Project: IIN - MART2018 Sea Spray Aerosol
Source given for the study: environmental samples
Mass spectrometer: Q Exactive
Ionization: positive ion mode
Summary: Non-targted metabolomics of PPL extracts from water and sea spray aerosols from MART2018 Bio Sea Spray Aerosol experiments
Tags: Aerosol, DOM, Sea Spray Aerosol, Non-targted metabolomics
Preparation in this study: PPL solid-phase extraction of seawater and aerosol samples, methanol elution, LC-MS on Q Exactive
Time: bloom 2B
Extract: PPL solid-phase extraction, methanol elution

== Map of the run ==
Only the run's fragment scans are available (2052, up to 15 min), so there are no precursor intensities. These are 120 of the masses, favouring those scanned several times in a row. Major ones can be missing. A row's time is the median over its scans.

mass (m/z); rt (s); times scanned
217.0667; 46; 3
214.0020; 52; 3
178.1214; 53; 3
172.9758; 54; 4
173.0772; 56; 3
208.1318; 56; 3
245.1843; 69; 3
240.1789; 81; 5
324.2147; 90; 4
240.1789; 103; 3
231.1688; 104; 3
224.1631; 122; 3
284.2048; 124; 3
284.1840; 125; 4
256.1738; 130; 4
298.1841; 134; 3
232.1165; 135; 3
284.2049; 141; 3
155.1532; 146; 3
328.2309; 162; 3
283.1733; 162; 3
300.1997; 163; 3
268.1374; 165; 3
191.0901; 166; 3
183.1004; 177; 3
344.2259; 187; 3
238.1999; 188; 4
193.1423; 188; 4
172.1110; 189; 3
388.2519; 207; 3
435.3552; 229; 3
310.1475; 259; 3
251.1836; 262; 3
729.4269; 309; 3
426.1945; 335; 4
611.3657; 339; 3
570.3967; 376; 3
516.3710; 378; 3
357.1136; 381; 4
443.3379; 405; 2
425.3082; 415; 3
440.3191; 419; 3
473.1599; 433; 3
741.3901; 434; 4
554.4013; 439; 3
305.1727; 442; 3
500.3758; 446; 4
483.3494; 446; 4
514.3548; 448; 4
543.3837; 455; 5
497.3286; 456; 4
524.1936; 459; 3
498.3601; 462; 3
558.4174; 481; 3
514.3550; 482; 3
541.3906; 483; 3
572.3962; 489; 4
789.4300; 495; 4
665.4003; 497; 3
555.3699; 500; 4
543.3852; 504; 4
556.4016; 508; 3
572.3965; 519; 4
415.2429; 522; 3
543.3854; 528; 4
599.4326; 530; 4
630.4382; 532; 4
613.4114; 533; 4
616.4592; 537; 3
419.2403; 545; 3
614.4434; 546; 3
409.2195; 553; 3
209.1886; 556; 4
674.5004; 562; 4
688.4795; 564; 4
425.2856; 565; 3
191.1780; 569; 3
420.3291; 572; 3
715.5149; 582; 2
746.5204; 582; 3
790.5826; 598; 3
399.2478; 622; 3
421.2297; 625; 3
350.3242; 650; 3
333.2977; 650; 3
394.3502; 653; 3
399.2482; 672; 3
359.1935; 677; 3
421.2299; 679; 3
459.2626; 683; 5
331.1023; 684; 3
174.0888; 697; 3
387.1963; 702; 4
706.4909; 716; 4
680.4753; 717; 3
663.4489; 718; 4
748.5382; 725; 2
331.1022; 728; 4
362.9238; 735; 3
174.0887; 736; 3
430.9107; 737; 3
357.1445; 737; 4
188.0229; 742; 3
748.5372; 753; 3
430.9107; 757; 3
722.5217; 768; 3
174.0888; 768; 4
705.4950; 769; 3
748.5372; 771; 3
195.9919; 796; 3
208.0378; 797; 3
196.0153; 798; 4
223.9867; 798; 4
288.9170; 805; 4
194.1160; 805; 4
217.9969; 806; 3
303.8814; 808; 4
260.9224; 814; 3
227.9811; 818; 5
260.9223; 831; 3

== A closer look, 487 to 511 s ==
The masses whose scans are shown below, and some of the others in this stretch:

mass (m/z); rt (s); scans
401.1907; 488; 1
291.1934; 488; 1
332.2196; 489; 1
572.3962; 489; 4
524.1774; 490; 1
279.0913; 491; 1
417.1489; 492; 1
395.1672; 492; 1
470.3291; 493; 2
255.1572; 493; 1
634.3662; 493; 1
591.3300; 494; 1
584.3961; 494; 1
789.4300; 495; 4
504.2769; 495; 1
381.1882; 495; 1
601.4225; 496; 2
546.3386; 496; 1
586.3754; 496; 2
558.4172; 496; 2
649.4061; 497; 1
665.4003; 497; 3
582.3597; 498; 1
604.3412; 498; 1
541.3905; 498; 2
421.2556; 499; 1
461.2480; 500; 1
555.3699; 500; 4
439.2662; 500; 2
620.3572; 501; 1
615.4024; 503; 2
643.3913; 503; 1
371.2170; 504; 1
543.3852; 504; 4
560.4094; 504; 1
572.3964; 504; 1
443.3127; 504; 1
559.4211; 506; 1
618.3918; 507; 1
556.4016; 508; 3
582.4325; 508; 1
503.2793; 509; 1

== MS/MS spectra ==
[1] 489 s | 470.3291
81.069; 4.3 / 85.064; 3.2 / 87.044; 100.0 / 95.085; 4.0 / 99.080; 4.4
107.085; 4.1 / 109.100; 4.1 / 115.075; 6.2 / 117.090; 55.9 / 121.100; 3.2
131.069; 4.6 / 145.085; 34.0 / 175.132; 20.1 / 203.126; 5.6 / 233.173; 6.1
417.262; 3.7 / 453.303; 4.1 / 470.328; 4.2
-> C22H48NO9+; most likely C22H44O9 as [M+NH4]+. No structure assigned. Estimated probability 0.94.
Peak assignments:
81.069 C6H9+
87.044 C4H7O2+
95.085 C7H11+
99.080 C6H11O+
107.085 C8H11+
109.100 C8H13+
115.075 C6H11O2+
117.090 C6H13O2+
131.069 C6H11O3+
145.085 C7H13O3+
175.132 C9H19O3+
203.126 C10H19O4+
233.173 C12H25O4+
453.303 C22H45O9+ loss of NH3
470.328 C22H48NO9+ (precursor)

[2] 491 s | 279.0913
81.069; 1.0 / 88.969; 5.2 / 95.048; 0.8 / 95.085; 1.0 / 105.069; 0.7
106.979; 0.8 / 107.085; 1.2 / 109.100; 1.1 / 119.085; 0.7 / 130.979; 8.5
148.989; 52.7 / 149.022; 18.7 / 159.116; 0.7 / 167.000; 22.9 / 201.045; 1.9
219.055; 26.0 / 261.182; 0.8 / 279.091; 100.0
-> Likely calcium adduct ion: CaC16H17NO+. Estimated probability 0.70.

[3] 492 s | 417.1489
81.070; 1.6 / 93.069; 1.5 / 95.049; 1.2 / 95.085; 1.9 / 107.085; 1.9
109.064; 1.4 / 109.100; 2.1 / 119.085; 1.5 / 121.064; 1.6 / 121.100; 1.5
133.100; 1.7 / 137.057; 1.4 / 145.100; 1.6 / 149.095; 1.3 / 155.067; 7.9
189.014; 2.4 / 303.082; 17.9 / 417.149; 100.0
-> C20H26NaO8+; most likely C20H26O8 as [M+Na]+. No structure assigned. Estimated probability 0.96.
Structure candidates for C20H26O8 [M+Na]+, most likely first:
6-[2-(5-carboxypentoxycarbonyl)benzoyl]oxyhexanoic acid, O=C(O)CCCCCOC(=O)c1ccccc1C(=O)OCCCCCC(=O)O: 0.14
none of these: 0.86
Peak assignments:
81.070 C6H9+
93.069 C7H9+
95.049 C6H7O+
95.085 C7H11+
107.085 C8H11+
109.064 C7H9O+
109.100 C8H13+
119.085 C9H11+
121.064 C8H9O+
121.100 C9H13+
133.100 C10H13+
137.057 C6H10NaO2+
145.100 C11H13+
149.095 C10H13O+
155.067 C6H12NaO3+
189.014 C8H6NaO4+
303.082 C14H16NaO6+ loss of C6H10O2
417.149 C20H26NaO8+ (precursor)

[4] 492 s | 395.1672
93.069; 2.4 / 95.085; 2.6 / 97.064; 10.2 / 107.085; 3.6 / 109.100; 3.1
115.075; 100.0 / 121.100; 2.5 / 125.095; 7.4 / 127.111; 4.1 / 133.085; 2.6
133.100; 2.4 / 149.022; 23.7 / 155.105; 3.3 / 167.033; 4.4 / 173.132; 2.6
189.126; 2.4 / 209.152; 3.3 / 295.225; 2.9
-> Elutes with scan 3, and the two masses fit one molecule, C20H26O8, as [M+Na]+ there and [M+H]+ here. That would make the ion C20H27O8+.
Peak assignments:
97.064 C6H9O+
115.075 C6H11O2+
125.095 C8H13O+
127.111 C8H15O+
149.022 C8H5O3+
167.033 C8H7O4+

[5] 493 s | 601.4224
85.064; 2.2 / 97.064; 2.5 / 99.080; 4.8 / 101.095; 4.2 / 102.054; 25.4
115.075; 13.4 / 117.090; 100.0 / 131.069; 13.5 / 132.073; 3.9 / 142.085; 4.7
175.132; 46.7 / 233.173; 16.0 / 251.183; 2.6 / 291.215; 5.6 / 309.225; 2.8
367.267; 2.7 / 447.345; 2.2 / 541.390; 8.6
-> By mass alone: 131.069 C6H11O3+, 117.090 C6H13O2+, 115.075 C6H11O2+, 102.054 C4H8NO2+. No formula scored well. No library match.

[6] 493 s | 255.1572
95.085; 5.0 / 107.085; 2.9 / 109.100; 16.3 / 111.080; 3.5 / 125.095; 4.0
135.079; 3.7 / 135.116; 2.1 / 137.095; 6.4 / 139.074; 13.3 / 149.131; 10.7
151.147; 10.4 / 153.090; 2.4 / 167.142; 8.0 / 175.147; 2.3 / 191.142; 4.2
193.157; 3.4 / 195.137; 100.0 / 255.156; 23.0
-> Ion formula C14H23O4+; adduct and structure open. Estimated probability 0.99.
Peak assignments:
95.085 C7H11+ loss of C7H12O4
109.100 C8H13+ loss of C6H10O4
137.095 C9H13O+ loss of C5H10O3
139.074 C8H11O2+ loss of C6H12O2
149.131 C11H17+ loss of C3H6O4
151.147 C11H19+ loss of C3H4O4
167.142 C11H19O+ loss of C3H4O3
191.142 C13H19O+ loss of CH2O2 + H2O
195.137 C12H19O2+ loss of C2H4O2
255.156 C14H23O4+ (precursor)

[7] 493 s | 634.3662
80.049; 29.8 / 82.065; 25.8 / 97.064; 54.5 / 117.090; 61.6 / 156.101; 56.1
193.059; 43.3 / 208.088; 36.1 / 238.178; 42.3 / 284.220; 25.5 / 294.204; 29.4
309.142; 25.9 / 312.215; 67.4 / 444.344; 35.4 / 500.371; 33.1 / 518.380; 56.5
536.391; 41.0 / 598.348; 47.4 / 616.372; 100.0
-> Mass differences fit H3PO4 to 536.391. By mass alone: 156.101 C8H14NO2+, 117.090 C6H13O2+, 97.064 C6H9O+, 82.065 C5H8N+, 80.049 C5H6N+. No formula scored well. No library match.

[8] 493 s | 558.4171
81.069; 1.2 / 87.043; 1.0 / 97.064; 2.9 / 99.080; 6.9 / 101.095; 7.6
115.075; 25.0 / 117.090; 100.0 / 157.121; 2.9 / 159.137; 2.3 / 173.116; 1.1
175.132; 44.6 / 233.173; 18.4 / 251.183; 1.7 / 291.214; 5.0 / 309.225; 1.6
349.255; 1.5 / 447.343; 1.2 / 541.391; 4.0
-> [M+NH4]+ of C27H56O10; best candidate, uncertain: PPG (9), CC(O)COC(C)COC(C)COC(C)COC(C)COC(C)COC(C)COC(C)COC(C)CO. Estimated probability 0.67. Likely class: Organooxygen compounds.
Structure candidates for C27H56O10 [M+NH4]+, most likely first:
PPG (9), CC(O)COC(C)COC(C)COC(C)COC(C)COC(C)COC(C)COC(C)COC(C)CO: 0.67
none of these: 0.33
Peak assignments:
99.080 C6H11O+
101.095 C6H13O+
115.075 C6H11O2+
117.090 C6H13O2+
175.132 C9H19O3+
233.173 C12H25O4+
291.214 C15H31O5+
541.391 C27H57O10+ loss of NH3

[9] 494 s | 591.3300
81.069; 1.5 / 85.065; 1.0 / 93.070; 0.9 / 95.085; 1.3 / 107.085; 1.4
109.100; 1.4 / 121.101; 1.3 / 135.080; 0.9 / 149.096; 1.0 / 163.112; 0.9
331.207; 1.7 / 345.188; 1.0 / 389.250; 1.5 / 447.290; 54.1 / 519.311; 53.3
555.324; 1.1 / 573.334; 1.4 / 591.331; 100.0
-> Ion formula probably C27H52NaO12+. Estimated probability 0.68.
Peak assignments:
447.290 C21H44NaO8+ loss of C6H8O4
519.311 C24H48NaO10+ loss of C3H4O2
591.331 C27H52NaO12+ (precursor)

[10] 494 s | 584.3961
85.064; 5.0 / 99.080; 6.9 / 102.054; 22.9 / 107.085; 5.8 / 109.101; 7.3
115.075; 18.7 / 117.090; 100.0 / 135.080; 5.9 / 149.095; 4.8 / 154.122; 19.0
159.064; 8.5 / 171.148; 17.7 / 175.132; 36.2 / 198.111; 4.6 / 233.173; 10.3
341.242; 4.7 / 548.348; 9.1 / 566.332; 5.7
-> By mass alone: 171.148 C9H19N2O+, 159.064 C7H11O4+, 154.122 C9H16NO+, 135.080 C9H11O+, 117.090 C6H13O2+, 115.075 C6H11O2+, 109.101 C8H13+, 107.085 C8H11+, 102.054 C4H8NO2+, 99.080 C6H11O+. No formula scored well. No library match.

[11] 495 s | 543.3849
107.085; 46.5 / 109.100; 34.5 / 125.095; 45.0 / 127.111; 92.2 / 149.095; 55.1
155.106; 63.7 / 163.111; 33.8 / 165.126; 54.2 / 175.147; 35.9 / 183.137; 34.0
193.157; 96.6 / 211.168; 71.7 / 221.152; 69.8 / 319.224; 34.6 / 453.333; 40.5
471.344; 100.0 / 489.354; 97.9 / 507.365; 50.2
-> C30H55O8+; most likely C30H54O8 as [M+H]+. No structure assigned. Estimated probability 0.93. Likely class: Prenol lipids.
Peak assignments:
107.085 C8H11+
109.100 C8H13+
125.095 C8H13O+
127.111 C8H15O+
149.095 C10H13O+
155.106 C9H15O2+
163.111 C11H15O+
165.126 C11H17O+
175.147 C13H19+
183.137 C11H19O2+
193.157 C13H21O+
211.168 C13H23O2+
221.152 C14H21O2+
453.333 C30H45O3+
471.344 C30H47O4+
489.354 C30H49O5+ loss of 3 H2O
507.365 C30H51O6+ loss of 2 H2O

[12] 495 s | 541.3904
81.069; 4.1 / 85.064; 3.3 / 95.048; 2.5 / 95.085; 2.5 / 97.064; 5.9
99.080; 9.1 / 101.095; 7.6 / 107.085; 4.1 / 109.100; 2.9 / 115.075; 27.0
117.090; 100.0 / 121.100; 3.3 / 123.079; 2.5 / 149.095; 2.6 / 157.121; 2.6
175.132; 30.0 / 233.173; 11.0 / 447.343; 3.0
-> Elutes with scan 8, and the two masses fit one molecule, C27H56O10, as [M+NH4]+ there and [M+H]+ here. [M+H]+ of C27H56O10; best candidate, uncertain: PPG (9), CC(O)COC(C)COC(C)COC(C)COC(C)COC(C)COC(C)COC(C)COC(C)CO. Estimated probability 0.66. Likely class: Organooxygen compounds.
Structure candidates for C27H56O10 [M+H]+, most likely first:
PPG (9), CC(O)COC(C)COC(C)COC(C)COC(C)COC(C)COC(C)COC(C)COC(C)CO: 0.66
none of these: 0.34
Peak assignments:
81.069 C6H9+
97.064 C6H9O+
99.080 C6H11O+
101.095 C6H13O+
107.085 C8H11+
115.075 C6H11O2+
117.090 C6H13O2+
175.132 C9H19O3+
233.173 C12H25O4+

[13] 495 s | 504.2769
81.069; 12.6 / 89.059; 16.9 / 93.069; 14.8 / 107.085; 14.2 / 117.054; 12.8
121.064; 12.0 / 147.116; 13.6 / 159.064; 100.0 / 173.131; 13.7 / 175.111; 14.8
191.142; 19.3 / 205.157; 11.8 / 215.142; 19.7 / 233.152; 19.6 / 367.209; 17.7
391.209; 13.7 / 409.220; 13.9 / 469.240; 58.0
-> C24H42NO10+; most likely C24H38O10 as [M+NH4]+. No structure assigned. Estimated probability 0.99.
Peak assignments:
81.069 C6H9+
89.059 C4H9O2+
93.069 C7H9+
107.085 C8H11+
117.054 C5H9O3+
121.064 C8H9O+
147.116 C11H15+
159.064 C7H11O4+
173.131 C13H17+
175.111 C12H15O+
191.142 C13H19O+
205.157 C14H21O+
215.142 C15H19O+
233.152 C15H21O2+
367.209 C20H31O6+ loss of C4H11NO4
391.209 C22H31O6+
409.220 C22H33O7+
469.240 C24H37O9+ loss of H2O + NH3

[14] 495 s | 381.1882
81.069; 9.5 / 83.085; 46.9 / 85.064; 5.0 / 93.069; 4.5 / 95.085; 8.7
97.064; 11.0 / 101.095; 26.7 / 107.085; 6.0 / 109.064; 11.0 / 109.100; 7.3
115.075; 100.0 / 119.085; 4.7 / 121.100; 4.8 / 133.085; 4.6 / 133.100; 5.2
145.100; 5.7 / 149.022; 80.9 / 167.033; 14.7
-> Ion formula probably C20H29O7+. Estimated probability 0.65.
Peak assignments:
81.069 C6H9+
83.085 C6H11+
85.064 C5H9O+
93.069 C7H9+
95.085 C7H11+
97.064 C6H9O+
101.095 C6H13O+
107.085 C8H11+
109.064 C7H9O+
109.100 C8H13+
115.075 C6H11O2+
119.085 C9H11+
121.100 C9H13+
133.085 C6H13O3+
133.100 C10H13+
145.100 C11H13+
149.022 C8H5O3+
167.033 C8H7O4+

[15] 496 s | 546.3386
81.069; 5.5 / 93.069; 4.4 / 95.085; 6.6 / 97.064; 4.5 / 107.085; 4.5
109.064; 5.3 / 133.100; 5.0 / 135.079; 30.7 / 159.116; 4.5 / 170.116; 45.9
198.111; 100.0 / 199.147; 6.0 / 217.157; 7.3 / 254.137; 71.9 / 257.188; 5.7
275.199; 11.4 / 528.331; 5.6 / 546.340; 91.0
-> Level 4: C31H48NO7+.
Peak assignments:
81.069 C6H9+
93.069 C7H9+
95.085 C7H11+
97.064 C6H9O+
107.085 C8H11+
109.064 C7H9O+
133.100 C10H13+
135.079 C9H11O+
159.116 C12H15+
170.116 C9H16NO2+
198.111 C10H16NO3+
199.147 C15H19+
217.157 C15H21O+
254.137 C13H20NO4+
257.188 C18H25O+
275.199 C18H27O2+
546.340 C31H48NO7+ (precursor)

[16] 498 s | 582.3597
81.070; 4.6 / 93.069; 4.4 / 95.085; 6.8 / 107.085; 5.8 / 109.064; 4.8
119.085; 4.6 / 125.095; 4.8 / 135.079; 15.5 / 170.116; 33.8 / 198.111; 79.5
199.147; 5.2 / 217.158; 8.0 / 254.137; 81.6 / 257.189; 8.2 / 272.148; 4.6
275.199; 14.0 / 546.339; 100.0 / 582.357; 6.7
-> Ion formula C31H52NO9+; adduct and structure open. Estimated probability 0.93.
Peak assignments:
81.070 C6H9+
93.069 C7H9+
95.085 C7H11+
107.085 C8H11+
109.064 C7H9O+
119.085 C9H11+
125.095 C8H13O+
135.079 C9H11O+
170.116 C9H16NO2+
198.111 C10H16NO3+
199.147 C15H19+
217.158 C15H21O+
254.137 C13H20NO4+
257.189 C18H25O+
272.148 C13H22NO5+
275.199 C18H27O2+
546.339 C31H48NO7+ loss of 2 H2O
582.357 C31H52NO9+ (precursor)

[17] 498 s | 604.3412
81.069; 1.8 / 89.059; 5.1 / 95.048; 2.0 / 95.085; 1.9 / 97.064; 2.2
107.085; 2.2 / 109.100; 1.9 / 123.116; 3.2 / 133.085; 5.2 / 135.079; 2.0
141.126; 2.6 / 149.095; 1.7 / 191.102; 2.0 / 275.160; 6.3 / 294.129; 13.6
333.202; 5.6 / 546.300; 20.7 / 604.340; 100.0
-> Ion formula C31H51NNaO9+; adduct and structure open. This ion alone may not settle the call. Estimated probability 0.91.
Peak assignments:
81.069 C6H9+
95.048 C6H7O+
95.085 C7H11+
97.064 C6H9O+
107.085 C8H11+
109.100 C8H13+
123.116 C9H15+
135.079 C9H11O+
141.126 C9H17O+
149.095 C10H13O+
191.102 C10H16NaO2+
275.160 C15H24NaO3+
294.129 C13H21NNaO5+
333.202 C18H30NaO4+
546.300 C28H45NNaO8+ loss of C3H6O
604.340 C31H51NNaO9+ (precursor)

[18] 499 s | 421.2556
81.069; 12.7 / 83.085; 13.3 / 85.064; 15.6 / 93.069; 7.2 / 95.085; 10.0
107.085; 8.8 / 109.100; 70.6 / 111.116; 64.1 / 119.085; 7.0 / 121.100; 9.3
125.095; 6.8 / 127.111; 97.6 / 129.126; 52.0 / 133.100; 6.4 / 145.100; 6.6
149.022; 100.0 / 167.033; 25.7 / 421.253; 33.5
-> Ion formula C24H37O6+; adduct and structure open. Estimated probability 0.94.
Peak assignments:
81.069 C6H9+
83.085 C6H11+
85.064 C5H9O+
93.069 C7H9+
95.085 C7H11+
107.085 C8H11+
109.100 C8H13+
111.116 C8H15+
119.085 C9H11+
121.100 C9H13+
125.095 C8H13O+
127.111 C8H15O+
129.126 C8H17O+
133.100 C10H13+
145.100 C11H13+
149.022 C8H5O3+
167.033 C8H7O4+
421.253 C24H37O6+ (precursor)

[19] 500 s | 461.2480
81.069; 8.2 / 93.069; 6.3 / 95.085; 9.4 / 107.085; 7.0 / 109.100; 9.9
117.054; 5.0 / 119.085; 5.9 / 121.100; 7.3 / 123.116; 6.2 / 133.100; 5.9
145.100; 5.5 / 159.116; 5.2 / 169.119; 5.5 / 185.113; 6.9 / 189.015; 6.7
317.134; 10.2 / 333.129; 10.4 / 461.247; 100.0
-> C24H38NaO7+; most likely C24H38O7 as [M+Na]+. No structure assigned. Estimated probability 0.97.
Peak assignments:
81.069 C6H9+
93.069 C7H9+
95.085 C7H11+
107.085 C8H11+
109.100 C8H13+
117.054 C5H9O3+
119.085 C9H11+
121.100 C9H13+
123.116 C9H15+
133.100 C10H13+
145.100 C11H13+
159.116 C12H15+
169.119 C8H18NaO2+
185.113 C8H18NaO3+
189.015 C8H6NaO4+
317.134 C16H22NaO5+ loss of C8H16O2
333.129 C16H22NaO6+ loss of C8H16O
461.247 C24H38NaO7+ (precursor)

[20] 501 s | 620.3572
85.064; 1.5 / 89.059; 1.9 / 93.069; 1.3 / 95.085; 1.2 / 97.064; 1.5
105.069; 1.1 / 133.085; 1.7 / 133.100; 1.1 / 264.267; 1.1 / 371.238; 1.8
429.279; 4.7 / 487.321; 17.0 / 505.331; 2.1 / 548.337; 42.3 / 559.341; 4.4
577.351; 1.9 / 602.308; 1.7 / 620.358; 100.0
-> No formula scored well. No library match.

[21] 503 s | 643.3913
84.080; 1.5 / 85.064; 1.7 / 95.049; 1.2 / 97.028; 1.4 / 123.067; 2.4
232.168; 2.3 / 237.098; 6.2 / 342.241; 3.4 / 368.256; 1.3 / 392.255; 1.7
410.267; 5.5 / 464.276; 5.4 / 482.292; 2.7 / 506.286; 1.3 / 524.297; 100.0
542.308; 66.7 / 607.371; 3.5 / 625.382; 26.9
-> Ion formula probably C36H55N2O8+. Estimated probability 0.64.
Peak assignments:
410.267 C26H36NO3+
464.276 C29H38NO4+ loss of C7H17NO4
524.297 C31H42NO6+ loss of C5H13NO2
542.308 C31H44NO7+ loss of C5H11NO
625.382 C36H53N2O7+ loss of H2O

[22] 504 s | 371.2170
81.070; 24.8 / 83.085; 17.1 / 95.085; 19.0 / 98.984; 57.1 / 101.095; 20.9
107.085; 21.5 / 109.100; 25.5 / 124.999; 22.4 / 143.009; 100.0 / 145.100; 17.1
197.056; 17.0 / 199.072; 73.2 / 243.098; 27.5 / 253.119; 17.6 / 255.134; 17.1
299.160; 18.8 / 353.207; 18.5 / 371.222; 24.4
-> C16H36O7P+; most likely C16H35O7P as [M+H]+. No structure assigned. Estimated probability 0.83. Likely class: Organic phosphoric acids and derivatives.
Peak assignments:
81.070 C6H9+
83.085 C6H11+
95.085 C7H11+
98.984 H4O4P+
101.095 C6H13O+
107.085 C8H11+
109.100 C8H13+
124.999 C2H6O4P+
143.009 C2H8O5P+
145.100 C11H13+
197.056 C6H14O5P+ loss of C10H22O2
199.072 C6H16O5P+ loss of C10H20O2
243.098 C8H20O6P+ loss of C8H16O
253.119 C10H22O5P+ loss of C6H14O2
255.134 C10H24O5P+ loss of C6H12O2
299.160 C12H28O6P+ loss of C4H8O
353.207 C16H34O6P+ loss of H2O

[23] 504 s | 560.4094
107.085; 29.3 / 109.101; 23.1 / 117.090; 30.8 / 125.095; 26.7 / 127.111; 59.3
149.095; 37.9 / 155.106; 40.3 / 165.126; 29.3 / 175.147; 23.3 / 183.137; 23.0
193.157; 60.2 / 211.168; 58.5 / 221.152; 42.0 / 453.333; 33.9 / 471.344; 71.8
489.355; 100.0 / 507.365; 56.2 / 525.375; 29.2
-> By mass alone: 165.126 C11H17O+, 155.106 C9H15O2+, 149.095 C10H13O+, 127.111 C8H15O+, 125.095 C8H13O+, 117.090 C6H13O2+, 109.101 C8H13+, 107.085 C8H11+. No formula scored well. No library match.

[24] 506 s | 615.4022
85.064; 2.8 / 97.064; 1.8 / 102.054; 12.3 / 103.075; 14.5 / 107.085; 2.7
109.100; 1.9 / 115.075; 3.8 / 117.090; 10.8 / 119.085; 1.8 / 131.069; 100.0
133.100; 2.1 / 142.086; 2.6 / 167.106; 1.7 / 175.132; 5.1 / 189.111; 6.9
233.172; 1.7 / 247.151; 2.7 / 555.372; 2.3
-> By mass alone: 131.069 C6H11O3+, 117.090 C6H13O2+, 103.075 C5H11O2+, 102.054 C4H8NO2+. Ranked ion formulas (unconfirmed): C28H59N2O12+, score 0.09. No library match.

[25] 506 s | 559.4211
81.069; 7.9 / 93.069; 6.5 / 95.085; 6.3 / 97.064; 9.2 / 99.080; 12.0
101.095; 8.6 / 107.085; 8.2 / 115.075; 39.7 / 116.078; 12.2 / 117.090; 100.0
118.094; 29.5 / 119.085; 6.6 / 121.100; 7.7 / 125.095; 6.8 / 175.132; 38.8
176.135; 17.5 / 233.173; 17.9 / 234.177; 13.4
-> C27H60NO10+; most likely C27H56O10 as [M+NH4]+. No structure assigned. What was isolated is the M+1 isotope of that ion. Estimated probability 0.72.

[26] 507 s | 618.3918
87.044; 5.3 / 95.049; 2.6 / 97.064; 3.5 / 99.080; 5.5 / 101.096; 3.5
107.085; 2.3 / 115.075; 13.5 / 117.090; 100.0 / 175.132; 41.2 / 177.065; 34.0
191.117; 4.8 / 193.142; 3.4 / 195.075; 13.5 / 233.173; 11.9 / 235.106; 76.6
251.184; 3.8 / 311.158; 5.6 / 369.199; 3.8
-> Ranked ion formulas (unconfirmed): C30H56N3O10+, score 0.79. If C30H56N3O10+: fragment formulas: 311.158 C15H23N2O5+, 235.106 C12H15N2O3+, 233.173 C12H25O4+, 195.075 C9H11N2O3+, 191.117 C11H15N2O+, 177.065 C9H9N2O2+, 175.132 C9H19O3+, 117.090 C6H13O2+, 115.075 C6H11O2+, 99.080 C6H11O+, 87.044 C4H7O2+. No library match.

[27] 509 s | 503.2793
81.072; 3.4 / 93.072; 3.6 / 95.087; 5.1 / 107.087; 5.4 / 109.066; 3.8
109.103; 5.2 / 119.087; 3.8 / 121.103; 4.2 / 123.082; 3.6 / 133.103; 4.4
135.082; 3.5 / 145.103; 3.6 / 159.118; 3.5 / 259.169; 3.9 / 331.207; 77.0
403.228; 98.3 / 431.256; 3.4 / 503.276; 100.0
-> Ranked ion formulas (unconfirmed): C29H43O5S+, score 0.12. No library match.

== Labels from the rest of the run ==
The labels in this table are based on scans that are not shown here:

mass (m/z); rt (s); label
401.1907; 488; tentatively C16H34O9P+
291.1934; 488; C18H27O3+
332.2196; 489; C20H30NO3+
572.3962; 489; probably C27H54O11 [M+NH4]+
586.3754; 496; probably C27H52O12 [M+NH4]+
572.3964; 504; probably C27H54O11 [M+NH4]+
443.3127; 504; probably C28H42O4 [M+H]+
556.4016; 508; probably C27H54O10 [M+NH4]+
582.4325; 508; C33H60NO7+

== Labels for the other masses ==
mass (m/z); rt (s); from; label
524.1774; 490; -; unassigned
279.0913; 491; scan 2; probably a calcium adduct ion
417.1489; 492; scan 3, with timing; probably [M+Na]+ of the molecule that gives 395.1672 (C20H26O8)
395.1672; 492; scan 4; probably C20H26O8 [M+H]+
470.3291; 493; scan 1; probably C22H44O9 [M+NH4]+
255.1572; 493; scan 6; C14H23O4+
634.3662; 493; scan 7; unassigned
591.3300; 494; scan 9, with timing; probably [M+Na]+ of the molecule that gives 586.3754 (C27H52O12)
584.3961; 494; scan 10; unassigned
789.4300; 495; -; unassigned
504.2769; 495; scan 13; probably C24H38O10 [M+NH4]+
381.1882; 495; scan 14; tentatively C20H29O7+
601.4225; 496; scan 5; unassigned
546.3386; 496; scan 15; C31H48NO7+
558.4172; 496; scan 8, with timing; probably [M+NH4]+ of the molecule that gives 541.3905 (tentatively PPG (9)), usually a lab contaminant
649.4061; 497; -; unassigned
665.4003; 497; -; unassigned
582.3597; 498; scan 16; C31H52NO9+
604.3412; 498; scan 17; probably C31H51NNaO9+
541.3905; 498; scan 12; tentatively PPG (9), C27H56O10 [M+H]+, usually a lab contaminant
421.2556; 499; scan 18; C24H37O6+
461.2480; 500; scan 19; probably C24H38O7 [M+Na]+
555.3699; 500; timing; probably [M+H]+ of the molecule that gives 572.3964 (C27H54O11)
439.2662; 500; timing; probably [M+H]+ of the molecule that gives 461.2480 (C24H38O7)
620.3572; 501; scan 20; unassigned
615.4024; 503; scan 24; unassigned
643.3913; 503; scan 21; tentatively C36H55N2O8+
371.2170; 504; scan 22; probably C16H35O7P [M+H]+
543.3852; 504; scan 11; probably C30H54O8 [M+H]+
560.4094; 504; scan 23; unassigned
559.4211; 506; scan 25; perhaps an isotope peak of C27H60NO10+
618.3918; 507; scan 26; unassigned
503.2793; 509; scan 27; unassigned

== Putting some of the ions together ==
- At 492 s, 2 masses probably come from one molecule, C20H26O8: 395.1672 [M+H]+ and 417.1489 [M+Na]+.
- At 496 s, 2 masses probably come from one molecule, C27H52O12: 586.3754 [M+NH4]+ and 591.3300 [M+Na]+.
- At 498 s, 2 masses probably come from one molecule, tentatively PPG (9) (C27H56O10), usually a lab contaminant: 541.3905 [M+H]+ and 558.4172 [M+NH4]+.
- At 500 s, 2 masses probably come from one molecule, C24H38O7: 461.2480 [M+Na]+ and 439.2662 [M+H]+.
- At 504 s, 2 masses probably come from one molecule, C27H54O11: 572.3964 [M+NH4]+ and 555.3699 [M+H]+.